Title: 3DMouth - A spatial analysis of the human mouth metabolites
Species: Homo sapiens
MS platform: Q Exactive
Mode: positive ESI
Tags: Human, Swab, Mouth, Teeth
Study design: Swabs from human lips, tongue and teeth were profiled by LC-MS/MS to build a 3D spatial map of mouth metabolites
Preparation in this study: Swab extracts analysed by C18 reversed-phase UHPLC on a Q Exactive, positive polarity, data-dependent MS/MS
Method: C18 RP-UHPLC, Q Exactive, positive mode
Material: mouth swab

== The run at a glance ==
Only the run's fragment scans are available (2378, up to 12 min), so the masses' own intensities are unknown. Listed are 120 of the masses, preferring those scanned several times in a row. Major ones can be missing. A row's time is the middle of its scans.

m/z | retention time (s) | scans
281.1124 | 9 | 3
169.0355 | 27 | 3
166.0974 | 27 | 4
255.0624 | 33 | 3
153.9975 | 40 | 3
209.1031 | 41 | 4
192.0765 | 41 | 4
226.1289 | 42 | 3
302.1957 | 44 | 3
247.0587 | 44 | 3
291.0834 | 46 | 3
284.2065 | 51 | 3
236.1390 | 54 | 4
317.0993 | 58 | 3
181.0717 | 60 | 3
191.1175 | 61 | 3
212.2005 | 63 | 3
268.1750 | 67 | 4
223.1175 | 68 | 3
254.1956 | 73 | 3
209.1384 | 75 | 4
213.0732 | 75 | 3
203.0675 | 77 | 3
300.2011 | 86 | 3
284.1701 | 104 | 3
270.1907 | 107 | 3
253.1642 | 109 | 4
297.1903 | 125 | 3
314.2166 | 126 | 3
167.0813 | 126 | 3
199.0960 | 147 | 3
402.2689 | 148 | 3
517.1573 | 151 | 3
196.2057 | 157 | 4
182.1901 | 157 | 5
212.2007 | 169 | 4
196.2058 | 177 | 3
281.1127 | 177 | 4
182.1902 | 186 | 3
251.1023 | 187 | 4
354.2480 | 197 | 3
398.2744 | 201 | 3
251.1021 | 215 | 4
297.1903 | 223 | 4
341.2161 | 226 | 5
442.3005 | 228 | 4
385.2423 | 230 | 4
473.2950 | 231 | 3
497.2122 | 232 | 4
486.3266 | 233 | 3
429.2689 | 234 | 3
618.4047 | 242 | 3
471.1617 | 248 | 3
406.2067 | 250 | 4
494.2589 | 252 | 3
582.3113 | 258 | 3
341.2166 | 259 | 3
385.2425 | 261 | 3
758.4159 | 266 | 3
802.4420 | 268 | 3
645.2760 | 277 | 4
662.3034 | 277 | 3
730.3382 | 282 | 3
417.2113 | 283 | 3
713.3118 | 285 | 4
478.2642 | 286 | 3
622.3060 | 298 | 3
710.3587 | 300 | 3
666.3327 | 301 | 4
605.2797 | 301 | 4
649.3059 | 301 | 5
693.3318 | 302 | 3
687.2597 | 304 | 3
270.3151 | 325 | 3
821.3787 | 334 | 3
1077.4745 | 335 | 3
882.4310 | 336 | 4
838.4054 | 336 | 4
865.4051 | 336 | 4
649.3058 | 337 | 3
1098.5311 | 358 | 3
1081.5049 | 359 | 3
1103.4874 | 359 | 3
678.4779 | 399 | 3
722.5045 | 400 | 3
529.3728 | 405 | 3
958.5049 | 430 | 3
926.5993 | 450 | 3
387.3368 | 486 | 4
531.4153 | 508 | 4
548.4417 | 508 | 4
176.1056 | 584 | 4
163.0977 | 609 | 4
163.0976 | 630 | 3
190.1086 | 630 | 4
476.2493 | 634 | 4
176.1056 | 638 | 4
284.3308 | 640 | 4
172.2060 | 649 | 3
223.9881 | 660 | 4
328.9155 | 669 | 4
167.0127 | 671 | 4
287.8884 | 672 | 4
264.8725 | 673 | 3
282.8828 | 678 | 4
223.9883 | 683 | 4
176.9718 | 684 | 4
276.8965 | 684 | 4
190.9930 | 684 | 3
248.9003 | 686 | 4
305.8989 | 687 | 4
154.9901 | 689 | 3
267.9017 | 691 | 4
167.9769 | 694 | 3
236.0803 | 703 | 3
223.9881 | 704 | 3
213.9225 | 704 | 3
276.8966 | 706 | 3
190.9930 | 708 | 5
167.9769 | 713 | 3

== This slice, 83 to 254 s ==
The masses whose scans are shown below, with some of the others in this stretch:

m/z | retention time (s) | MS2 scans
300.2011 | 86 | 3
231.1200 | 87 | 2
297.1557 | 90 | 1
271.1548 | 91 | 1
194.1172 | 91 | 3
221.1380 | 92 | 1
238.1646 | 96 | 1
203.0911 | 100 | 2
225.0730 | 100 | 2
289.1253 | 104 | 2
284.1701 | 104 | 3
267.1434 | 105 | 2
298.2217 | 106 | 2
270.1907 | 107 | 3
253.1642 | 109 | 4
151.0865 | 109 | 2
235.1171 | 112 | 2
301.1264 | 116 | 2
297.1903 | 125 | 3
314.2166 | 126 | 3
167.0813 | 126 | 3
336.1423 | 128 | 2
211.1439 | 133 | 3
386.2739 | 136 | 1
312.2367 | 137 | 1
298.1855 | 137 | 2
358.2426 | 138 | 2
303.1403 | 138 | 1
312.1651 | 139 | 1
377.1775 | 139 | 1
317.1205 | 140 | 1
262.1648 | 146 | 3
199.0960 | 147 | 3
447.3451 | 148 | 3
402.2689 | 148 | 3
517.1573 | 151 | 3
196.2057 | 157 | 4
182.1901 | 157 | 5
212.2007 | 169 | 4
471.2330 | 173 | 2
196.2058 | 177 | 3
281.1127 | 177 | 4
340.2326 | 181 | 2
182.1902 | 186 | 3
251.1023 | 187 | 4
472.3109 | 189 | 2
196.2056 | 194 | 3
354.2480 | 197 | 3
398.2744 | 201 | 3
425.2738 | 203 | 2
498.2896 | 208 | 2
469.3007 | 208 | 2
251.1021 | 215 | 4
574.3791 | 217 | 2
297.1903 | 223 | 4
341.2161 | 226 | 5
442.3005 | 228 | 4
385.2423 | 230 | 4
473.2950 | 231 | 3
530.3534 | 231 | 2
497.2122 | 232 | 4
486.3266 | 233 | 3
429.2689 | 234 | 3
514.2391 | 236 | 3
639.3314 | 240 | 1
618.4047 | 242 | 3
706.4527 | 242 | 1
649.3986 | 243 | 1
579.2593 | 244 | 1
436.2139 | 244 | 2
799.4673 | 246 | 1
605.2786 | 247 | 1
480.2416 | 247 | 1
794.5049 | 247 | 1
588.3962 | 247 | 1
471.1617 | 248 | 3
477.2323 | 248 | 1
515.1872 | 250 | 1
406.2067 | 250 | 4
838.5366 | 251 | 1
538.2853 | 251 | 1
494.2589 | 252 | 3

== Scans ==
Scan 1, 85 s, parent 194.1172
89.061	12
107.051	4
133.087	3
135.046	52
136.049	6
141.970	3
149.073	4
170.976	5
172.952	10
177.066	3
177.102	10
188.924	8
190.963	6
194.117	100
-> The ion is C11H16NO2+. Confidence 0.98.
Peak assignments: m/z 107.051 C7H7O+ loss of C4H9NO; m/z 135.046 C8H7O2+ loss of C3H9N; m/z 194.117 C11H16NO2+ precursor

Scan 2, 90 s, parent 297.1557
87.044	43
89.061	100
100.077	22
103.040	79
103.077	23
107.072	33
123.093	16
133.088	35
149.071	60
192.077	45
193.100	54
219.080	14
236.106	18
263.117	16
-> Likely formula C12H24O8 ([M+H]+, ion C12H25O8+). Confidence 0.91.
Peak assignments: m/z 87.044 C4H7O2+; m/z 89.061 C4H9O2+; m/z 103.040 C4H7O3+; m/z 103.077 C5H11O2+; m/z 107.072 C4H11O3+

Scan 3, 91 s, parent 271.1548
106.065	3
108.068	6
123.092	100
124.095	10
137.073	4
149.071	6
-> Likely formula C15H18N4O ([M+H]+, ion C15H19N4O+). Confidence 0.91.
Candidates for C15H18N4O [M+H]+, with the chance of each: 1,3-bis(5-amino-2-methylphenyl)urea, Cc1ccc(N)cc1NC(=O)Nc1cc(N)ccc1C 0.12; 1,3-bis(3-amino-4-methylphenyl)urea, Cc1ccc(NC(=O)Nc2ccc(C)c(N)c2)cc1N 0.12; 1,3-bis(3-amino-2-methylphenyl)urea, Cc1c(N)cccc1NC(=O)Nc1cccc(N)c1C 0.06; 1-(3-amino-4-methylphenyl)-3-(5-amino-2-methylphenyl)urea, Cc1ccc(NC(=O)Nc2cc(N)ccc2C)cc1N 0.04; something else 0.66
Peak assignments: m/z 123.092 C7H11N2+; m/z 149.071 C8H9N2O+

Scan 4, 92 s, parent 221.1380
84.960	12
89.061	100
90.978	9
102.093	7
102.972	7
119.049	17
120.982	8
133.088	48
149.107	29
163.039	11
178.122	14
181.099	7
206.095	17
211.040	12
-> Likely formula C10H20O5 ([M+H]+, ion C10H21O5+). Confidence 0.95.
Candidates, with the chance of each: 15-Crown-5, C1COCCOCCOCCOCCO1 as [M+H]+ 0.24; pentaethylene glycol, OCCOCCOCCOCCOCCO as [M+H-H2O]+ 0.14; 1,2,5,8,11-pentaoxacyclopentadecane, C1CCOOCCOCCOCCOC1 as [M+H]+ 0.03; something else 0.59
Peak assignments: m/z 89.061 C4H9O2+; m/z 119.049 C8H7O+

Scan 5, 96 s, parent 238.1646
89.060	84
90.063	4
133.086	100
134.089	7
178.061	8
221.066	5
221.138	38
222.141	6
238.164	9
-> Appears at about the same time as scan 4, and the two masses fit one molecule, C10H20O5, as [M+H]+ there and [M+NH4]+ here. [M+NH4]+ of C10H20O5; best candidate, uncertain: 15-Crown-5, C1COCCOCCOCCOCCO1. Confidence 0.59.
Candidates, with the chance of each: 15-Crown-5, C1COCCOCCOCCOCCO1 as [M+NH4]+ 0.59; 2-[2-[2-[2-(2-aminoethoxy)ethoxy]ethoxy]ethoxy]ethanol, NCCOCCOCCOCCOCCO as [M+H]+ 0.05; something else 0.36
Peak assignments: m/z 89.060 C4H9O2+; m/z 221.138 C10H21O5+ loss of NH3; m/z 238.164 C10H24NO5+ precursor

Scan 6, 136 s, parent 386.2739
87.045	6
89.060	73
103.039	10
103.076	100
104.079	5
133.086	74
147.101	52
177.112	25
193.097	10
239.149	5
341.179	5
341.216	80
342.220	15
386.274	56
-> Tentative composition C17H40NO8+. Confidence 0.59.
Peak assignments: m/z 87.045 C4H7O2+; m/z 89.060 C4H9O2+; m/z 103.039 C4H7O3+; m/z 103.076 C5H11O2+; m/z 147.101 C7H15O3+; m/z 177.112 C8H17O4+; m/z 239.149 C10H23O6+; m/z 341.216 C15H33O8+ loss of C2H7N; m/z 386.274 C17H40NO8+ precursor

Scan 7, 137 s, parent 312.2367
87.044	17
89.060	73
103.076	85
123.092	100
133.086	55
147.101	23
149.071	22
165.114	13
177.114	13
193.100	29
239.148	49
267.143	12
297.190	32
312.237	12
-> Tentative composition C14H34NO6+. This spectrum alone may not be enough to confirm it. Confidence 0.61.
Peak assignments: m/z 87.044 C4H7O2+; m/z 89.060 C4H9O2+; m/z 103.076 C5H11O2+; m/z 147.101 C7H15O3+; m/z 165.114 C7H17O4+; m/z 239.148 C10H23O6+ loss of C4H11N; m/z 312.237 C14H34NO6+ precursor

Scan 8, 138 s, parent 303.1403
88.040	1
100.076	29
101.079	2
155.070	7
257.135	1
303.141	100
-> The ion is C12H24NaO7+. Another ion of the same compound would help confirm this.

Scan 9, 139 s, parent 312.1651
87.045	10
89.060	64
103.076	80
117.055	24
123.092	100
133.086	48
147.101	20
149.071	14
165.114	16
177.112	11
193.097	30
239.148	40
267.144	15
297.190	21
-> Tentative composition C12H26NO8+. Another ion of the same compound would help confirm this. Confidence 0.65.
Peak assignments: m/z 87.045 C4H7O2+; m/z 89.060 C4H9O2+; m/z 103.076 C5H11O2+; m/z 117.055 C5H9O3+; m/z 147.101 C7H15O3+; m/z 165.114 C7H17O4+; m/z 177.112 C8H17O4+; m/z 239.148 C10H23O6+ loss of C2H3NO2; m/z 267.144 C11H23O7+ loss of CH3NO

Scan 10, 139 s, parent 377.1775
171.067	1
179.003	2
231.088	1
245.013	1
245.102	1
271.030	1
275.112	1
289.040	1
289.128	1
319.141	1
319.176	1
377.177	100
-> The ion is C15H30NaO9+. Another ion of the same compound would help confirm this.

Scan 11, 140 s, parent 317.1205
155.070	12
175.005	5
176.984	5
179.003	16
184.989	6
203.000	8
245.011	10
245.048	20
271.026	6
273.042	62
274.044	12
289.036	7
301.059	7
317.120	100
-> Tentative composition C12H22NaO8+. This scan alone may not settle the call.

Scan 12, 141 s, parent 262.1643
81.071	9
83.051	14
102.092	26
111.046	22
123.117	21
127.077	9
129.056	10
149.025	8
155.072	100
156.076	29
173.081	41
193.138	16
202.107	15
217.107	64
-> Likely formula C12H23NO5 ([M+H]+, ion C12H24NO5+). This scan alone may not settle the call. Confidence 0.80.
Peak assignments: m/z 81.071 C6H9+; m/z 83.051 C5H7O+; m/z 102.092 C5H12NO+; m/z 111.046 C6H7O2+; m/z 123.117 C9H15+; m/z 127.077 C7H11O2+; m/z 129.056 C6H9O3+; m/z 173.081 C8H13O4+ loss of C4H11NO; m/z 202.107 C9H16NO4+ loss of C3H8O; m/z 217.107 C10H17O5+ loss of C2H7N

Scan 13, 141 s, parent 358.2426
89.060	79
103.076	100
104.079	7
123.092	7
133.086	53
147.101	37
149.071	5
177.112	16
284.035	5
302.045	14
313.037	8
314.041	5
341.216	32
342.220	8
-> Tentatively COCCOCCOCCOCCOCCOCCOCCO or a related isomer (C15H32O8, [M+NH4]+). Confidence 0.51.
Candidates for C15H32O8 [M+NH4]+, with the chance of each: COCCOCCOCCOCCOCCOCCOCCO 0.31; something else 0.69
Peak assignments: m/z 89.060 C4H9O2+; m/z 103.076 C5H11O2+; m/z 147.101 C7H15O3+; m/z 177.112 C8H17O4+; m/z 341.216 C15H33O8+ loss of NH3

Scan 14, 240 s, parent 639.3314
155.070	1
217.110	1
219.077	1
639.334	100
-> Likely formula C28H56O13 ([M+K]+, ion C28H56KO13+). Another ion of the same compound would help confirm this. Confidence 0.86.
Peak assignments: m/z 219.077 C11H16KO2+; m/z 639.334 C28H56KO13+ precursor

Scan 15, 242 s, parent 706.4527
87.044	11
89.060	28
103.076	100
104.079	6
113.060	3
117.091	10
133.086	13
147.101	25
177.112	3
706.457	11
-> Tentative composition C32H68NO15+. Confidence 0.78.
Peak assignments: m/z 87.044 C4H7O2+; m/z 89.060 C4H9O2+; m/z 103.076 C5H11O2+; m/z 117.091 C6H13O2+; m/z 147.101 C7H15O3+; m/z 706.457 C32H68NO15+ precursor

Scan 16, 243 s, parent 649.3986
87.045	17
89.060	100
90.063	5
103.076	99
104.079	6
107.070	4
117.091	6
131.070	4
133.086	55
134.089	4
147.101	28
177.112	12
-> [M+H]+ of C29H60O15; best candidate, uncertain: COCCOCCOCCOCCOCCOCCOCCOCCOCCOCCOCCOCCOCCOCCO. Confidence 0.56.
Candidates for C29H60O15 [M+H]+, with the chance of each: COCCOCCOCCOCCOCCOCCOCCOCCOCCOCCOCCOCCOCCOCCO 0.56; something else 0.44
Peak assignments: m/z 87.045 C4H7O2+; m/z 89.060 C4H9O2+; m/z 103.076 C5H11O2+; m/z 107.070 C4H11O3+; m/z 117.091 C6H13O2+; m/z 131.070 C6H11O3+; m/z 147.101 C7H15O3+; m/z 177.112 C8H17O4+

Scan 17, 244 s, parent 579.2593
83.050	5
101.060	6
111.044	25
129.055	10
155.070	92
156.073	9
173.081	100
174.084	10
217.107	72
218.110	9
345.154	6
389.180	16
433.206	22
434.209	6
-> Likely formula C26H42O14 ([M+H]+, ion C26H43O14+). Confidence 0.72.
Candidates for C26H42O14 [M+H]+, with the chance of each: O=C(O)CCCCC(=O)OCCOCCOC(=O)CCCCC(=O)OCCOCCOC(=O)CCCCC(=O)O (in silico) 0.18; something else 0.82
Peak assignments: m/z 83.050 C5H7O+; m/z 101.060 C5H9O2+; m/z 111.044 C6H7O2+; m/z 129.055 C6H9O3+; m/z 173.081 C8H13O4+; m/z 217.107 C10H17O5+; m/z 345.154 C16H25O8+; m/z 389.180 C18H29O9+; m/z 433.206 C20H33O10+

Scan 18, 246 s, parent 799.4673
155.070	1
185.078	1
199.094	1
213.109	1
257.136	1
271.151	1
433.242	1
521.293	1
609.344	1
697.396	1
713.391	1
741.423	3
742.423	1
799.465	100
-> Tentative composition C36H72NaO17+. Confidence 0.58.
Candidates for C36H72O17 [M+Na]+, with the chance of each: C=CCOCCOCCOCCOCCOCCOCCOCCOCCOCCOCCOCCOCCOCCOCCOCCOCCOC 0.42; C=COCCCOCCOCCOCCOCCOCCOCCOCCOCCOCCOCCOCCOCCOCCOCCOCCOC 0.03; something else 0.55
Peak assignments: m/z 185.078 C7H14NaO4+; m/z 199.094 C8H16NaO4+; m/z 213.109 C9H18NaO4+; m/z 521.293 C23H46NaO11+; m/z 609.344 C27H54NaO13+; m/z 799.465 C36H72NaO17+ precursor

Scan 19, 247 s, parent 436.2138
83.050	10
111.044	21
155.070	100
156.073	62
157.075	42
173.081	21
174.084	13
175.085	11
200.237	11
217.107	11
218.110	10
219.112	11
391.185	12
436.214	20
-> Probably not a sample metabolite as such: magnesium adduct ion, MgC16H34N3O9+. Confidence 0.76.

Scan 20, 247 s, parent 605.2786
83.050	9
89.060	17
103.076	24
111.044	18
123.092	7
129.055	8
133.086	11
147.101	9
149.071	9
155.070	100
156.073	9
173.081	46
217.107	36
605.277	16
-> Tentative composition C28H45O14+. This scan alone may not settle the call. Confidence 0.66.
Peak assignments: m/z 83.050 C5H7O+; m/z 89.060 C4H9O2+; m/z 103.076 C5H11O2+; m/z 111.044 C6H7O2+; m/z 129.055 C6H9O3+; m/z 147.101 C7H15O3+; m/z 173.081 C8H13O4+; m/z 217.107 C10H17O5+; m/z 605.277 C28H45O14+ precursor

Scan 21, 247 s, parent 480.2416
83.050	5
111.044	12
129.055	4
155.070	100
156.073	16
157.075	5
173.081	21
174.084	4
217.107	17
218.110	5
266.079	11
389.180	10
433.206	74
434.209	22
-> Tentative composition C21H38NO11+. Confidence 0.60.
Peak assignments: m/z 83.050 C5H7O+; m/z 111.044 C6H7O2+; m/z 129.055 C6H9O3+; m/z 173.081 C8H13O4+; m/z 217.107 C10H17O5+; m/z 389.180 C18H29O9+ loss of C3H9NO2; m/z 433.206 C20H33O10+ loss of CH5NO

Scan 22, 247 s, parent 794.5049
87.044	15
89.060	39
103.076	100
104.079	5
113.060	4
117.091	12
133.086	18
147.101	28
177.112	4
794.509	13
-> Tentative composition C36H76NO17+. Confidence 0.78.
Candidates for C36H72O17 [M+NH4]+, with the chance of each: C=CCOCCOCCOCCOCCOCCOCCOCCOCCOCCOCCOCCOCCOCCOCCOCCOCCOC 0.39; C=COCCCOCCOCCOCCOCCOCCOCCOCCOCCOCCOCCOCCOCCOCCOCCOCCOC 0.06; something else 0.55
Peak assignments: m/z 87.044 C4H7O2+; m/z 89.060 C4H9O2+; m/z 103.076 C5H11O2+; m/z 117.091 C6H13O2+; m/z 147.101 C7H15O3+; m/z 177.112 C8H17O4+; m/z 794.509 C36H76NO17+ precursor

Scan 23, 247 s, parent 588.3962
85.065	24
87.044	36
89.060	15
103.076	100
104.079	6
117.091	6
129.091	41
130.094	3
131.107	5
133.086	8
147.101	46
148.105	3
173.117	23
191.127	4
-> Likely formula C27H54O12 ([M+NH4]+, ion C27H58NO12+). Confidence 0.88.
Peak assignments: m/z 85.065 C5H9O+; m/z 87.044 C4H7O2+; m/z 89.060 C4H9O2+; m/z 103.076 C5H11O2+; m/z 117.091 C6H13O2+; m/z 129.091 C7H13O2+; m/z 131.107 C7H15O2+; m/z 147.101 C7H15O3+; m/z 173.117 C9H17O3+; m/z 191.127 C9H19O4+

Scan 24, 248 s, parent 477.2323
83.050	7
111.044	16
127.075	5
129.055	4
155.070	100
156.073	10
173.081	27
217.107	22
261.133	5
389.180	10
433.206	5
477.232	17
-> Likely formula C22H36O11 ([M+H]+, ion C22H37O11+). Confidence 0.79.
Candidates for C22H36O11 [M+H]+, with the chance of each: O=C1CCCCC(=O)OCCOCCOC(=O)CCCCC(=O)OCCOCCOCCO1 (in silico) 0.20; something else 0.80
Peak assignments: m/z 83.050 C5H7O+; m/z 111.044 C6H7O2+; m/z 127.075 C7H11O2+; m/z 173.081 C8H13O4+; m/z 217.107 C10H17O5+; m/z 261.133 C12H21O6+; m/z 389.180 C18H29O9+ loss of C4H8O2; m/z 433.206 C20H33O10+ loss of C2H4O; m/z 477.232 C22H37O11+ precursor

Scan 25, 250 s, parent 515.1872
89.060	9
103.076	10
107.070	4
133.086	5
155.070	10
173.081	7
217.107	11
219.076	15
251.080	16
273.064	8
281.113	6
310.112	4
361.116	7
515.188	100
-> Appears at about the same time as scan 24, and the two masses fit one molecule, C22H36O11, as [M+H]+ there and [M+K]+ here. That would make the ion C22H36KO11+.
Peak assignments: m/z 89.060 C4H9O2+; m/z 103.076 C5H11O2+; m/z 107.070 C4H11O3+; m/z 173.081 C8H13O4+; m/z 217.107 C10H17O5+; m/z 219.076 C11H16KO2+; m/z 251.080 C9H15O8+; m/z 273.064 C11H13O8+; m/z 281.113 C13H22KO4+; m/z 361.116 C15H21O10+; m/z 515.188 C22H36KO11+ precursor

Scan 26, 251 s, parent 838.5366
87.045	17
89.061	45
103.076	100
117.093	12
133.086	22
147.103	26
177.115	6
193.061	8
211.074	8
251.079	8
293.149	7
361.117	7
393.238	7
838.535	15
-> Likely formula C38H76O18 ([M+NH4]+, ion C38H80NO18+). Confidence 0.74.
Candidates for C38H76O18 [M+NH4]+, with the chance of each: C=CCOCCOCCOCCOCCOCCOCCOCCOCCOCCOCCOCCOCCOCCOCCOCCOCCOCCOC 0.32; C=COCCCOCCOCCOCCOCCOCCOCCOCCOCCOCCOCCOCCOCCOCCOCCOCCOCCOC 0.05; something else 0.63
Peak assignments: m/z 87.045 C4H7O2+; m/z 89.061 C4H9O2+; m/z 103.076 C5H11O2+; m/z 117.093 C6H13O2+; m/z 147.103 C7H15O3+; m/z 211.074 C14H11O2+; m/z 838.535 C38H80NO18+ precursor

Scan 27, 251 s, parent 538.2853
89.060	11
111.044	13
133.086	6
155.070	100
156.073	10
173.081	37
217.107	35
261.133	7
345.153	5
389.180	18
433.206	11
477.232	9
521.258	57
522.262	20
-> Likely formula C24H40O12 ([M+NH4]+, ion C24H44NO12+). Confidence 0.87.
Peak assignments: m/z 89.060 C4H9O2+; m/z 111.044 C6H7O2+; m/z 173.081 C8H13O4+; m/z 217.107 C10H17O5+; m/z 261.133 C12H21O6+; m/z 345.153 C16H25O8+; m/z 389.180 C18H29O9+; m/z 433.206 C20H33O10+; m/z 477.232 C22H37O11+ loss of C2H7NO; m/z 521.258 C24H41O12+ loss of NH3

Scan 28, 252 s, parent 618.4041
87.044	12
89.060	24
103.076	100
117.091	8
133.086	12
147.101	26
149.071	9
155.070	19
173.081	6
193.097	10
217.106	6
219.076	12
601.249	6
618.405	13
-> Elutes with scan 14, and together they fit one molecule, C28H56O13, as [M+K]+ there and [M+NH4]+ here. So this ion is probably C28H60NO13+.
Candidates for C28H56O13 [M+NH4]+, with the chance of each: C=CCOCCOCCOCCOCCOCCOCCOCCOCCOCCOCCOCCOCCOC 0.41; COCCOCCOCCOCCOCCOCCOCCOCCOCCOCCOCCOC1CCCCO1 0.04; something else 0.55
Peak assignments: m/z 87.044 C4H7O2+; m/z 89.060 C4H9O2+; m/z 103.076 C5H11O2+; m/z 117.091 C6H13O2+; m/z 147.101 C7H15O3+; m/z 173.081 C8H13O4+; m/z 217.106 C10H17O5+; m/z 618.405 C28H60NO13+ precursor

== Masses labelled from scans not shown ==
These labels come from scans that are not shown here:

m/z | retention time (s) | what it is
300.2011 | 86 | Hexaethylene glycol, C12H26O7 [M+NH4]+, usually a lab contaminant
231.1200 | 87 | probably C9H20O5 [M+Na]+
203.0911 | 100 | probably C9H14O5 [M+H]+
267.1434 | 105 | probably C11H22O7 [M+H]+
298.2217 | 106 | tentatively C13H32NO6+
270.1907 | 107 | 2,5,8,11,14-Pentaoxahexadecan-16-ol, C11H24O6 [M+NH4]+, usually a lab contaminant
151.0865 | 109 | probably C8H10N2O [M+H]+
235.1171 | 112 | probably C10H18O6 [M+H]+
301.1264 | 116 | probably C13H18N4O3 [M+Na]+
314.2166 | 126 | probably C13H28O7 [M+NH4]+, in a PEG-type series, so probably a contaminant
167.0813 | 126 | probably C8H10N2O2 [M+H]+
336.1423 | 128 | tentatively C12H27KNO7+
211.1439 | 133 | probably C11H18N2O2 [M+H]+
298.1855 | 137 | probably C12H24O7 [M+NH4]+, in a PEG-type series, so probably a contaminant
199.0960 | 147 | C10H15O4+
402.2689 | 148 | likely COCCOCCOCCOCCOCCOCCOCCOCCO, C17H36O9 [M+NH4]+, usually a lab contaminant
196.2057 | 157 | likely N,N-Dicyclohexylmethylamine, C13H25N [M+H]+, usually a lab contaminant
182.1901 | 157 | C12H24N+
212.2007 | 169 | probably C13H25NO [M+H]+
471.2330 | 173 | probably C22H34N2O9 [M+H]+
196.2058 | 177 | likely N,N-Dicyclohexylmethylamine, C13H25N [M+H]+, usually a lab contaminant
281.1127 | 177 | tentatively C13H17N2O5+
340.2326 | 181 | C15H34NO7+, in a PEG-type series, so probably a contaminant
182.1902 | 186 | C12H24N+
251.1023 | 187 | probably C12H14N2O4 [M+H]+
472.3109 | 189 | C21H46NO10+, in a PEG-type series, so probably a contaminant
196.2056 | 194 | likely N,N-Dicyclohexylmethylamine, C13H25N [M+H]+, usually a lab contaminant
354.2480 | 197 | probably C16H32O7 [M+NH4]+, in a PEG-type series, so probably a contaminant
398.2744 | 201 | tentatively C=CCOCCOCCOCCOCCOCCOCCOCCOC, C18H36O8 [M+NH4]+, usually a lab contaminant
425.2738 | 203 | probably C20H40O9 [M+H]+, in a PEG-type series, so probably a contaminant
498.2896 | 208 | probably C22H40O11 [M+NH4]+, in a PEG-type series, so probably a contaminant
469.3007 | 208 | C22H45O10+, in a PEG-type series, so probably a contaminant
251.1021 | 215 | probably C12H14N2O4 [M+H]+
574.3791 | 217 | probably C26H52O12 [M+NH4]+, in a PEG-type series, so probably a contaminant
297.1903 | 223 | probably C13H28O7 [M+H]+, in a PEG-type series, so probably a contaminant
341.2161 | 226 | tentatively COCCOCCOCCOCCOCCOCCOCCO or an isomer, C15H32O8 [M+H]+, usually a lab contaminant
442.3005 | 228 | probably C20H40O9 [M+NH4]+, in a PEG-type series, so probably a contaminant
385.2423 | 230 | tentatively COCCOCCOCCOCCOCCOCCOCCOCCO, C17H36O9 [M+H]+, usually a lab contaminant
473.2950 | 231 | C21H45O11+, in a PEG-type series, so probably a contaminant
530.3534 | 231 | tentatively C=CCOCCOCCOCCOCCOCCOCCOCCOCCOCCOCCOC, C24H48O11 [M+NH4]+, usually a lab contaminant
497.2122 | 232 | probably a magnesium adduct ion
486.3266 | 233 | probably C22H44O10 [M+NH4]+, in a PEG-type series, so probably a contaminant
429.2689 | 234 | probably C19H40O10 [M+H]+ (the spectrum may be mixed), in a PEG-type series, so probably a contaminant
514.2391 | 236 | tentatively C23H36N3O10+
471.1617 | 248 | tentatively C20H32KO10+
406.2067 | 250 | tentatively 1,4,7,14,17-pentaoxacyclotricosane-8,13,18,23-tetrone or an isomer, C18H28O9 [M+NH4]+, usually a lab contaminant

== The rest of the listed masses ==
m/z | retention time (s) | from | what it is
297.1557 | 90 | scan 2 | probably C12H24O8 [M+H]+
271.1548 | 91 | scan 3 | probably C15H18N4O [M+H]+
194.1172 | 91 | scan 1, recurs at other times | C11H16NO2+ (perhaps background, or a peak's tail)
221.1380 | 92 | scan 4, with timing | probably [M+H]+ of the molecule that gives 238.1646 (tentatively 15-Crown-5), usually a lab contaminant
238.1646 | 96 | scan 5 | tentatively 15-Crown-5, C10H20O5 [M+NH4]+, usually a lab contaminant
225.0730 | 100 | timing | probably [M+Na]+ of the molecule that gives 203.0911 (C9H14O5)
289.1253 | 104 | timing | probably [M+Na]+ of the molecule that gives 267.1434 (C11H22O7)
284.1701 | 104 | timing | probably [M+NH4]+ of the molecule that gives 267.1434 (C11H22O7)
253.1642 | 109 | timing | probably [M+H]+ of the molecule that gives 270.1907 (2,5,8,11,14-Pentaoxahexadecan-16-ol), usually a lab contaminant
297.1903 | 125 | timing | probably [M+H]+ of the molecule that gives 314.2166 (C13H28O7), in a PEG-type series, so probably a contaminant
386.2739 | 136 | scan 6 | tentatively C17H40NO8+
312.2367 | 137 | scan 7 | tentatively C14H34NO6+
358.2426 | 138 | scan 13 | tentatively COCCOCCOCCOCCOCCOCCOCCO or an isomer, C15H32O8 [M+NH4]+, usually a lab contaminant
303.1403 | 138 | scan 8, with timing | probably [M+Na]+ of the molecule that gives 298.1855 (C12H24O7), in a PEG-type series, so probably a contaminant
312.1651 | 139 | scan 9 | tentatively C12H26NO8+
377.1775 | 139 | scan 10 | probably C15H30NaO9+
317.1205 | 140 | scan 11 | tentatively C12H22NaO8+
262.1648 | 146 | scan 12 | probably C12H23NO5 [M+H]+, in a PEG-type series, so probably a contaminant
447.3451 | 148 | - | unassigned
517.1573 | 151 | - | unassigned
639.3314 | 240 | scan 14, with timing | probably [M+K]+ of the molecule that gives 618.4047 (C28H56O13), in a PEG-type series, so probably a contaminant
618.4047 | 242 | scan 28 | probably C28H56O13 [M+NH4]+, in a PEG-type series, so probably a contaminant
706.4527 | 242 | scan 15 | tentatively C32H68NO15+, in a PEG-type series, so probably a contaminant
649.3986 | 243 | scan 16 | tentatively COCCOCCOCCOCCOCCOCCOCCOCCOCCOCCOCCOCCOCCOCCO, C29H60O15 [M+H]+, usually a lab contaminant
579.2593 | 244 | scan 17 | probably C26H42O14 [M+H]+
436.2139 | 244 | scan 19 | probably a magnesium adduct ion
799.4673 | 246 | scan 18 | tentatively C36H72NaO17+
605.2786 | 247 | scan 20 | tentatively C28H45O14+
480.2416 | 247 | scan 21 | tentatively C21H38NO11+
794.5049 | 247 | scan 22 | tentatively C36H76NO17+, in a PEG-type series, so probably a contaminant
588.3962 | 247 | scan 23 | probably C27H54O12 [M+NH4]+, in a PEG-type series, so probably a contaminant
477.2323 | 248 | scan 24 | probably C22H36O11 [M+H]+, in a PEG-type series, so probably a contaminant
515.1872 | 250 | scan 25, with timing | probably [M+K]+ of the molecule that gives 477.2323 (C22H36O11), in a PEG-type series, so probably a contaminant
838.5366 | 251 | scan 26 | probably C38H76O18 [M+NH4]+, in a PEG-type series, so probably a contaminant
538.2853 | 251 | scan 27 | probably C24H40O12 [M+NH4]+, in a PEG-type series, so probably a contaminant
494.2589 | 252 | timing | probably [M+NH4]+ of the molecule that gives 477.2323 (C22H36O11), in a PEG-type series, so probably a contaminant

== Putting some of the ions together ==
- At 96 s, 2 masses probably come from one molecule, tentatively 15-Crown-5 (C10H20O5), usually a lab contaminant: 238.1646 [M+NH4]+ and 221.1380 [M+H]+.
- At 100 s, 2 masses probably come from one molecule, C9H14O5: 203.0911 [M+H]+ and 225.0730 [M+Na]+.
- At 105 s, 3 masses probably come from one molecule, C11H22O7: 267.1434 [M+H]+, 289.1253 [M+Na]+ and 284.1701 [M+NH4]+.
- At 107 s, 2 masses probably come from one molecule, 2,5,8,11,14-Pentaoxahexadecan-16-ol (C11H24O6), usually a lab contaminant: 270.1907 [M+NH4]+ and 253.1642 [M+H]+.
- At 126 s, 2 masses probably come from one molecule, C13H28O7, in a PEG-type series, so probably a contaminant: 314.2166 [M+NH4]+ and 297.1903 [M+H]+.
- At 137 s, 2 masses probably come from one molecule, C12H24O7, in a PEG-type series, so probably a contaminant: 298.1855 [M+NH4]+ and 303.1403 [M+Na]+.
- At 242 s, 2 masses probably come from one molecule, C28H56O13, in a PEG-type series, so probably a contaminant: 618.4047 [M+NH4]+ and 639.3314 [M+K]+.
- At 248 s, 3 masses probably come from one molecule, C22H36O11, in a PEG-type series, so probably a contaminant: 477.2323 [M+H]+, 494.2589 [M+NH4]+ and 515.1872 [M+K]+.